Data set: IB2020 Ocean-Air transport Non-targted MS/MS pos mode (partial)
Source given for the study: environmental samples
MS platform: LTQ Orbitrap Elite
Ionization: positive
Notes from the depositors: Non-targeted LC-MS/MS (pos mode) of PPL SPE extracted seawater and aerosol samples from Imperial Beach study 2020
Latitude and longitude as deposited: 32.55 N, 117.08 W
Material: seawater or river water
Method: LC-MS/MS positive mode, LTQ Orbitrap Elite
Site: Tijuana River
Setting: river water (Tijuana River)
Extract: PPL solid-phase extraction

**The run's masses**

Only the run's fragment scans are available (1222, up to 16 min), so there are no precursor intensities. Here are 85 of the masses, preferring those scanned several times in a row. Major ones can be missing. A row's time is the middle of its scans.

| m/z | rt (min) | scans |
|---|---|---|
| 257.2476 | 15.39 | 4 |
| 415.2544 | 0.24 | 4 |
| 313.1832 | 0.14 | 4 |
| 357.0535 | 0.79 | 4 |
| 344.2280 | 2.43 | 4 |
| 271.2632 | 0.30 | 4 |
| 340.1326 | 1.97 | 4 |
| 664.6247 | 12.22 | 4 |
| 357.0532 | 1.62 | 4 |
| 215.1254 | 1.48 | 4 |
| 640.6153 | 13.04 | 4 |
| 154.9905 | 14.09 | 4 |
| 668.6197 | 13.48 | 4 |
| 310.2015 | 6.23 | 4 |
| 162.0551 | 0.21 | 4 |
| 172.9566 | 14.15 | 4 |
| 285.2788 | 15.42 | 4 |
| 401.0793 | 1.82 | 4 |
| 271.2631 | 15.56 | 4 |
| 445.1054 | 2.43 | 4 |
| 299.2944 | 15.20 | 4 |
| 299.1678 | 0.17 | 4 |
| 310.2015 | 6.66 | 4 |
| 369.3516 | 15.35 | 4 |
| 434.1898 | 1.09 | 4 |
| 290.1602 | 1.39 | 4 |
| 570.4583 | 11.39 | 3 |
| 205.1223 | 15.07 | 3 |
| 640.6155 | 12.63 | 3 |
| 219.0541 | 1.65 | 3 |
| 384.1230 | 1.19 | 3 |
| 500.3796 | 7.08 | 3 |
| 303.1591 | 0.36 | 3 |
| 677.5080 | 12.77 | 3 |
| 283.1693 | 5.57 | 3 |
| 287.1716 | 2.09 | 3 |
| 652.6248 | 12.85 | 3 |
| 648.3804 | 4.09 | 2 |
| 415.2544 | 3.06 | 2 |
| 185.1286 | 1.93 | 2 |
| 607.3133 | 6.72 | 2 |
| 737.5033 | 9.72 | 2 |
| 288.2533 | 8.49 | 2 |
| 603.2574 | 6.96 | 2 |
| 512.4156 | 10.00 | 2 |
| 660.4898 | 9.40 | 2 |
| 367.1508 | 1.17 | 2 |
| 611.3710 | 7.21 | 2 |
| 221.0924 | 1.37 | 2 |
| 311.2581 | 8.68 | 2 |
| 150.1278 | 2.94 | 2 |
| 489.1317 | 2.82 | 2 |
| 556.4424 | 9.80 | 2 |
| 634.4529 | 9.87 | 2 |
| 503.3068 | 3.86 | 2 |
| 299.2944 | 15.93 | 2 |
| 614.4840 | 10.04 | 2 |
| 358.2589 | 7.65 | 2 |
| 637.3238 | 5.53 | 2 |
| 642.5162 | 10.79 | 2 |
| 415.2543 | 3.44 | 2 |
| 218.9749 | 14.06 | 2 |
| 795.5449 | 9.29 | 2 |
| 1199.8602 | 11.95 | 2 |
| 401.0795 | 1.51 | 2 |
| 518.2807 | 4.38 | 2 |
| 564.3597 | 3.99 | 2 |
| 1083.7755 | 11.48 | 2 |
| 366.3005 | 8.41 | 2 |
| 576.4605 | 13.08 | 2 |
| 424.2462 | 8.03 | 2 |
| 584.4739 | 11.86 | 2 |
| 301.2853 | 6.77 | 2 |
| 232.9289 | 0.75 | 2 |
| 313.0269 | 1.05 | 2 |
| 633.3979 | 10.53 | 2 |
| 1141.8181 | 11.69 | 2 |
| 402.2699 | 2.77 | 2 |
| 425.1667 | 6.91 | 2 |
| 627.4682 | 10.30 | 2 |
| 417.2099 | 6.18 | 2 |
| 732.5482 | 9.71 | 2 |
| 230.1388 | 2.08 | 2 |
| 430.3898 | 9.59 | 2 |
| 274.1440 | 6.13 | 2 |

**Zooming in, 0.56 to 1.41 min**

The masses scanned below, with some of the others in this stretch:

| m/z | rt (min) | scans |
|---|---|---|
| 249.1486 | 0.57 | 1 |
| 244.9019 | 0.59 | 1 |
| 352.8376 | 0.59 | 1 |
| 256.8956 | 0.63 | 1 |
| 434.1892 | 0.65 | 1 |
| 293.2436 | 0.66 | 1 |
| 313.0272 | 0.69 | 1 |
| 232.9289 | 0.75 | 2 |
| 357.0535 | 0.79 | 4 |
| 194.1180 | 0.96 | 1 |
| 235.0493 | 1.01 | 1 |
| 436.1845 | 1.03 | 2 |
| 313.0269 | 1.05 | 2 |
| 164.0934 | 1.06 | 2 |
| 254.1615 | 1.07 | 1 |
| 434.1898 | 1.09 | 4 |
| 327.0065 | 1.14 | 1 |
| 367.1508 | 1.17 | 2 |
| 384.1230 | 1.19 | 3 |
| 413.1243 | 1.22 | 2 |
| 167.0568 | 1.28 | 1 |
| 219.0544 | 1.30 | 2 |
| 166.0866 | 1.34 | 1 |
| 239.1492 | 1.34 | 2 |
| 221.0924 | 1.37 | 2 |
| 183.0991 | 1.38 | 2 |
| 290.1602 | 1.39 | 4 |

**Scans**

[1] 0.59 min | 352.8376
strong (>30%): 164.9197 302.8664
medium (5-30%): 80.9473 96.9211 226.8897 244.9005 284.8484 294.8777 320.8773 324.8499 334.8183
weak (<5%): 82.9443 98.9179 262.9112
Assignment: Likely inorganic or metal-containing ion.

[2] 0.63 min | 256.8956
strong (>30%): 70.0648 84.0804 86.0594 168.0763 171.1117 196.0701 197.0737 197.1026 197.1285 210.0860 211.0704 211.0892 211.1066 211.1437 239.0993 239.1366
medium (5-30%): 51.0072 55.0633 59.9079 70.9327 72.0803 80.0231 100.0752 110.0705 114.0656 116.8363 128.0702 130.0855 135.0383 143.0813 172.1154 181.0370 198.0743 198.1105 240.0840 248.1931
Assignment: Not annotated.

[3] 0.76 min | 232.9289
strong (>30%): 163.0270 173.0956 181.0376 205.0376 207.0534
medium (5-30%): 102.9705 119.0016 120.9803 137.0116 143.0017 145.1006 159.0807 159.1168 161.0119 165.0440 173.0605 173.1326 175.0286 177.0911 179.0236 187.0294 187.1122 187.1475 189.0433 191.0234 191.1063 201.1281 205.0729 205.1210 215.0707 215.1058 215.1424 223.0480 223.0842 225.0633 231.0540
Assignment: Not annotated.

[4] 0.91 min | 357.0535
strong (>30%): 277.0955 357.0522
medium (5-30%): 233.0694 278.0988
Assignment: Mass differences fit SO3 to 277.0955. Tentative formulas, best first: C17H13N2O5S+ 0.11.

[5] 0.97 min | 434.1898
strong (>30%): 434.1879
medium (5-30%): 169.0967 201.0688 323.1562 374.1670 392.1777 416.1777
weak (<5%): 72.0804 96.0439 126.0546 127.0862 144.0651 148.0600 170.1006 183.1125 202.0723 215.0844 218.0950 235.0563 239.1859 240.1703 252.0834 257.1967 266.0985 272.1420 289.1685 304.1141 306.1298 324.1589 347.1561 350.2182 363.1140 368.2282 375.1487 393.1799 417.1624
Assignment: Mass differences fit H2O to 416.1777, C2H2O to 392.1777, C2H4O2 to 374.1670. Tentative formulas, best first: C25H28N3O2S+ 0.61; C19H29N3NaO7+ 0.25. If right, neutral C25H27N3O2S, [M+H]+. Under C25H28N3O2S+: assigned ions: 417.1624 C25H25N2O2S+, 416.1777 C25H26N3OS+, 392.1777 C23H26N3OS+, 374.1670 C23H24N3S+, 363.1140 C21H19N2O2S+, 347.1561 C22H23N2S+, 323.1562 C20H23N2S+, 306.1298 C20H20NS+, 304.1141 C20H18NS+, 289.1685 C20H21N2+, 266.0985 C17H16NS+, 252.0834 C16H14NS+, 235.0563 C16H11S+, 183.1125 C9H15N2O2+, 169.0967 C8H13N2O2+, 127.0862 C6H11N2O+, 126.0546 C6H8NO2+, 96.0439 C5H6NO+, 72.0804 C4H10N+.

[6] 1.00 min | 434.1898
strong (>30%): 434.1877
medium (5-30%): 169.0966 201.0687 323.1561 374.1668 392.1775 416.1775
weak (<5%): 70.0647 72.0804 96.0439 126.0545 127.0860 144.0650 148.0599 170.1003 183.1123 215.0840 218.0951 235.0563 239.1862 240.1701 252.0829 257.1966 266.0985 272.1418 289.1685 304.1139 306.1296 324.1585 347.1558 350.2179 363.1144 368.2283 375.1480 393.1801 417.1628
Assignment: Mass differences fit H2O to 416.1775, C2H2O to 392.1775, C2H4O2 to 374.1668. Tentative formulas, best first: C25H28N3O2S+ 0.58; C19H29N3NaO7+ 0.22. If right, neutral C25H27N3O2S, [M+H]+. Under C25H28N3O2S+: fragment formulas: 417.1628 C25H25N2O2S+, 416.1775 C25H26N3OS+, 392.1775 C23H26N3OS+, 374.1668 C23H24N3S+, 363.1144 C21H19N2O2S+, 347.1558 C22H23N2S+, 323.1561 C20H23N2S+, 306.1296 C20H20NS+, 304.1139 C20H18NS+, 289.1685 C20H21N2+, 266.0985 C17H16NS+, 252.0829 C16H14NS+, 235.0563 C16H11S+, 183.1123 C9H15N2O2+, 169.0966 C8H13N2O2+, 127.0860 C6H11N2O+, 126.0545 C6H8NO2+, 96.0439 C5H6NO+, 72.0804 C4H10N+, 70.0647 C4H8N+.

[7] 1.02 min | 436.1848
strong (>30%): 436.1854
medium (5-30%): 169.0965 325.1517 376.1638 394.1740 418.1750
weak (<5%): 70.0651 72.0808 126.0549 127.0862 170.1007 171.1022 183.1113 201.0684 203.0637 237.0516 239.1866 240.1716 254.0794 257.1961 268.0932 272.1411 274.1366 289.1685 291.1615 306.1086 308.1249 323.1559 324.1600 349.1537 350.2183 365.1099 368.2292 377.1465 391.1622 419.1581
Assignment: Fragments with one fitting formula: 169.0965 C8H13N2O2+, 127.0862 C6H11N2O+, 126.0549 C6H8NO2+, 72.0808 C4H10N+, 70.0651 C4H8N+. Tentative formulas, best first: C16H30N5O7S+ 0.12.

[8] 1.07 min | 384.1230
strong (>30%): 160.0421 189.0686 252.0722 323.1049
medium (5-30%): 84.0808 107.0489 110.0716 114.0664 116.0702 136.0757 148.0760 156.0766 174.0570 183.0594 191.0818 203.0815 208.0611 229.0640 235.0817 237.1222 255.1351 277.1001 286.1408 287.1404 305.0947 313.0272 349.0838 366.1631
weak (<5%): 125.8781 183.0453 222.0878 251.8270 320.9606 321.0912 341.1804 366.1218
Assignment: Ion C16H22N3O6S+, likely [M+H]+ of C16H21N3O6S; structure open.
Possible structures for C16H21N3O6S [M+H]+ (probability):
  amoxicilloic acid, CC1(C)SC(C(NC(=O)C(N)c2ccc(O)cc2)C(=O)O)NC1C(=O)O 52%
  CC(C)(S)C(N=CC(NC(=O)C(N)c1ccc(O)cc1)C(=O)O)C(=O)O 5%
  something else 43%
Peak assignments:
  84.0808 C5H10N+
  107.0489 C7H7O+
  110.0716 C5H8N3+
  114.0664 C4H8N3O+
  116.0702 C5H10NO2+
  136.0757 C8H10NO+
  148.0760 C9H10NO+
  156.0766 C6H10N3O2+
  160.0421 C6H10NO2S+
  174.0570 C7H12NO2S+
  183.0594 C4H11N2O6+
  203.0815 C11H11N2O2+
  229.0640 C9H13N2O3S+
  237.1222 C12H17N2O3+
  252.0722 C11H12N2O5+•
  277.1001 C14H17N2O2S+
  305.0947 C15H17N2O3S+
  323.1049 C15H19N2O4S+
  349.0838 C16H17N2O5S+

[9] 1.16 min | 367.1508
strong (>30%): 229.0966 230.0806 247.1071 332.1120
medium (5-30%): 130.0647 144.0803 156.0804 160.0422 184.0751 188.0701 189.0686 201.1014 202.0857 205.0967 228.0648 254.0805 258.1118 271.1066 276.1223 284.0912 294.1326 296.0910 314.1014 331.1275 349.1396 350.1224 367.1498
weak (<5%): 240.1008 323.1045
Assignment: Likely 1-beta-D-Glucopyranosyl-L-tryptophan, NC(Cc1cn(C2OC(CO)C(O)C(O)C2O)c2ccccc12)C(=O)O or a close isomer (C17H22N2O7, [M+H]+).
Peak assignments:
  130.0647 C9H8N+
  144.0803 C10H10N+
  156.0804 C11H10N+
  184.0751 C12H10NO+
  188.0701 C11H10NO2+
  189.0686 C15H9+
  201.1014 C12H13N2O+
  202.0857 C12H12NO2+
  205.0967 C11H13N2O2+
  229.0966 C13H13N2O2+
  230.0806 C13H12NO3+
  240.1008 C15H14NO2+
  247.1071 C13H15N2O3+
  254.0805 C15H12NO3+
  258.1118 C15H16NO3+
  271.1066 C15H15N2O3+
  276.1223 C15H18NO4+
  284.0912 C16H14NO4+
  294.1326 C15H20NO5+
  296.0910 C17H14NO4+
  314.1014 C17H16NO5+
  331.1275 C17H19N2O5+
  332.1120 C17H18NO6+
  350.1224 C17H20NO7+
  367.1498 precursor

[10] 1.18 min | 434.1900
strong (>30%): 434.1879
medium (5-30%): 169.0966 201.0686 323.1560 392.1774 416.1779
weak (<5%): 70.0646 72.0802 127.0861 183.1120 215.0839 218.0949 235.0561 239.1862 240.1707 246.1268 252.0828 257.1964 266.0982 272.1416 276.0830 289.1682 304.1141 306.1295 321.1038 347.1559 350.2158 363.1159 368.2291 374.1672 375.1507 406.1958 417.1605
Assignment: Mass differences fit NH3 to 417.1605, H2O to 416.1779, C2H2O to 392.1774, C2H4O2 to 374.1672. Tentative formulas, best first: C25H28N3O2S+ 0.86. If right, neutral C25H27N3O2S, [M+H]+. Under C25H28N3O2S+: assigned product ions: 417.1605 C25H25N2O2S+, 416.1779 C25H26N3OS+, 392.1774 C23H26N3OS+, 375.1507 C23H23N2OS+, 374.1672 C23H24N3S+, 347.1559 C22H23N2S+, 323.1560 C20H23N2S+, 321.1038 C19H17N2OS+, 306.1295 C20H20NS+, 304.1141 C20H18NS+, 289.1682 C20H21N2+, 276.0830 C18H14NS+, 266.0982 C17H16NS+, 252.0828 C16H14NS+, 235.0561 C16H11S+, 183.1120 C9H15N2O2+, 169.0966 C8H13N2O2+, 127.0861 C6H11N2O+, 72.0802 C4H10N+, 70.0646 C4H8N+.

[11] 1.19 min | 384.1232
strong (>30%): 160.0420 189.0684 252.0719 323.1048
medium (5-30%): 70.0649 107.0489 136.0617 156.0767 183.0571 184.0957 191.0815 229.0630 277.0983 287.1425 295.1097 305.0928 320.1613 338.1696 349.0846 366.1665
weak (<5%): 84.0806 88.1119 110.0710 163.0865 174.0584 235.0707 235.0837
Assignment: Ion C16H22N3O6S+, likely [M+H]+ of C16H21N3O6S; structure open. Class: Carboxylic acids and derivatives.
Possible structures for C16H21N3O6S [M+H]+ (probability):
  amoxicilloic acid, CC1(C)SC(C(NC(=O)C(N)c2ccc(O)cc2)C(=O)O)NC1C(=O)O 52%
  CC(C)(S)C(N=CC(NC(=O)C(N)c1ccc(O)cc1)C(=O)O)C(=O)O 5%
  something else 43%
Peak assignments:
  70.0649 C4H8N+
  84.0806 C5H10N+
  88.1119 C5H14N+
  107.0489 C7H7O+
  110.0710 C5H8N3+
  156.0767 C6H10N3O2+
  160.0420 C6H10NO2S+
  163.0865 C9H11N2O+
  174.0584 C7H12NO2S+
  183.0571 C8H11N2OS+
  184.0957 C9H14NO3+
  191.0815 C10H11N2O2+
  229.0630 C9H13N2O3S+
  235.0707 C11H11N2O4+
  277.0983 C14H17N2O2S+
  295.1097 C14H19N2O3S+
  323.1048 C15H19N2O4S+
  349.0846 C16H17N2O5S+

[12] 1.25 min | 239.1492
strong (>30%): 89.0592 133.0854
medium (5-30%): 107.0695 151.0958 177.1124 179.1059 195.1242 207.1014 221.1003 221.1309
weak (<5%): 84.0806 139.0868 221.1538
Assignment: Ion C10H23O6+, likely [M+H]+ of C10H22O6; structure open. A better scan would help confirm this.
Possible structures for C10H22O6 [M+H]+ (probability):
  pentaethylene glycol, OCCOCCOCCOCCOCCO 39%
  something else 61%
Peak assignments:
  89.0592 C4H9O2+
  107.0695 C4H11O3+
  133.0854 C6H13O3+
  151.0958 C6H15O4+

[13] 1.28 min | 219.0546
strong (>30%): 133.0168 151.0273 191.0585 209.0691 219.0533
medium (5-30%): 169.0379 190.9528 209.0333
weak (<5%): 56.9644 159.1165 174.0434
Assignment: Likely calcium adduct ion: CaC7H15O5+.

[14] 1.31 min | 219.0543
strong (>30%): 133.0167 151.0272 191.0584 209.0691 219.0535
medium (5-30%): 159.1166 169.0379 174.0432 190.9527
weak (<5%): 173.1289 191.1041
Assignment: Likely calcium adduct ion: CaC7H15O5+.

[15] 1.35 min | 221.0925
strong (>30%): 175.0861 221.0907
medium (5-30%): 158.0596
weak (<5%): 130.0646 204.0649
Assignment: [M+H]+ of C11H12N2O3; best candidate, uncertain: Oxindolylalanine, NC(CC1C(=O)Nc2ccccc21)C(=O)O. Class: Indoles and derivatives.
Possible structures for C11H12N2O3 [M+H]+ (probability):
  Oxindolylalanine, NC(CC1C(=O)Nc2ccccc21)C(=O)O 64%
  O=C(O)C1CC2c3ccccc3NOC2N1 4%
  2-(3-amino-2-oxo-3,4-dihydro-1H-quinolin-4-yl)acetic acid, NC1C(=O)Nc2ccccc2C1CC(=O)O 4%
  O=C(O)C1CC2(O)c3ccccc3NC2N1 3%
  something else 25%
Peak assignments:
  130.0646 C9H8N+
  158.0596 C10H8NO+
  175.0861 C10H11N2O+
  204.0649 C11H10NO3+
  221.0907 precursor

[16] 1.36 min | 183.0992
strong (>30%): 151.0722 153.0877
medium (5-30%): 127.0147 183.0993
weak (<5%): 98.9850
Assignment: Mass differences fit CH2O to 153.0877, CH4O to 151.0722. Tentative formulas, best first: C8H16NaO3+ 0.09.

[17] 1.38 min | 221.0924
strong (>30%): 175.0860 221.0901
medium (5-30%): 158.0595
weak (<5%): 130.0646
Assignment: The ion is C11H13N2O3+. Class: Indoles and derivatives.
Peak assignments:
  130.0646 C9H8N+
  158.0595 C10H8NO+
  175.0860 C10H11N2O+
  221.0901 precursor

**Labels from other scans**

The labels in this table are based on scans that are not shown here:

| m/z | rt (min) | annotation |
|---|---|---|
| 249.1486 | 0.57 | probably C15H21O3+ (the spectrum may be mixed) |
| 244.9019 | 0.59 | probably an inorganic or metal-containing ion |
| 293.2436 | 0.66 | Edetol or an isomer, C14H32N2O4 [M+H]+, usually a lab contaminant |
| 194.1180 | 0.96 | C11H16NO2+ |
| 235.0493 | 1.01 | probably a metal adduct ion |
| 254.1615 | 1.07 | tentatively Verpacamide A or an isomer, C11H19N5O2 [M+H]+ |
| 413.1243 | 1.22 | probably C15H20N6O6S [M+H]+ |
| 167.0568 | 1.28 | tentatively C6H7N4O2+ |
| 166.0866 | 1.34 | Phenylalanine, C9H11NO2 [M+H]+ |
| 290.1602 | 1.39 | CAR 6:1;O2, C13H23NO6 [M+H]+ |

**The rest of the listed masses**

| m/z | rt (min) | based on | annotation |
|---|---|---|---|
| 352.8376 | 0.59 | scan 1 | probably an inorganic or metal-containing ion |
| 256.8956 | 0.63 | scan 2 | unknown |
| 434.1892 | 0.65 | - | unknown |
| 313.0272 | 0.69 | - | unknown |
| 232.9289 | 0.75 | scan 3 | unknown |
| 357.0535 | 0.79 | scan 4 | unknown |
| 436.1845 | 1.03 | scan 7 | unknown |
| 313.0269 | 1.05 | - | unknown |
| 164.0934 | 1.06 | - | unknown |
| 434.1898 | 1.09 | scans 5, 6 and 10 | unknown |
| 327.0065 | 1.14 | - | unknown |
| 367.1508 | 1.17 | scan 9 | likely 1-beta-D-Glucopyranosyl-L-tryptophan or an isomer, C17H22N2O7 [M+H]+ |
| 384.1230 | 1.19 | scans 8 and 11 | probably C16H21N3O6S [M+H]+ |
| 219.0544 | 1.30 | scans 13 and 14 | probably a calcium adduct ion |
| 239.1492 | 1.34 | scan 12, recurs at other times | probably C10H22O6 [M+H]+ (perhaps background, or a peak's tail) |
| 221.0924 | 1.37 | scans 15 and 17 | tentatively Oxindolylalanine, C11H12N2O3 [M+H]+ |
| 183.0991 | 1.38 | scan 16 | unknown |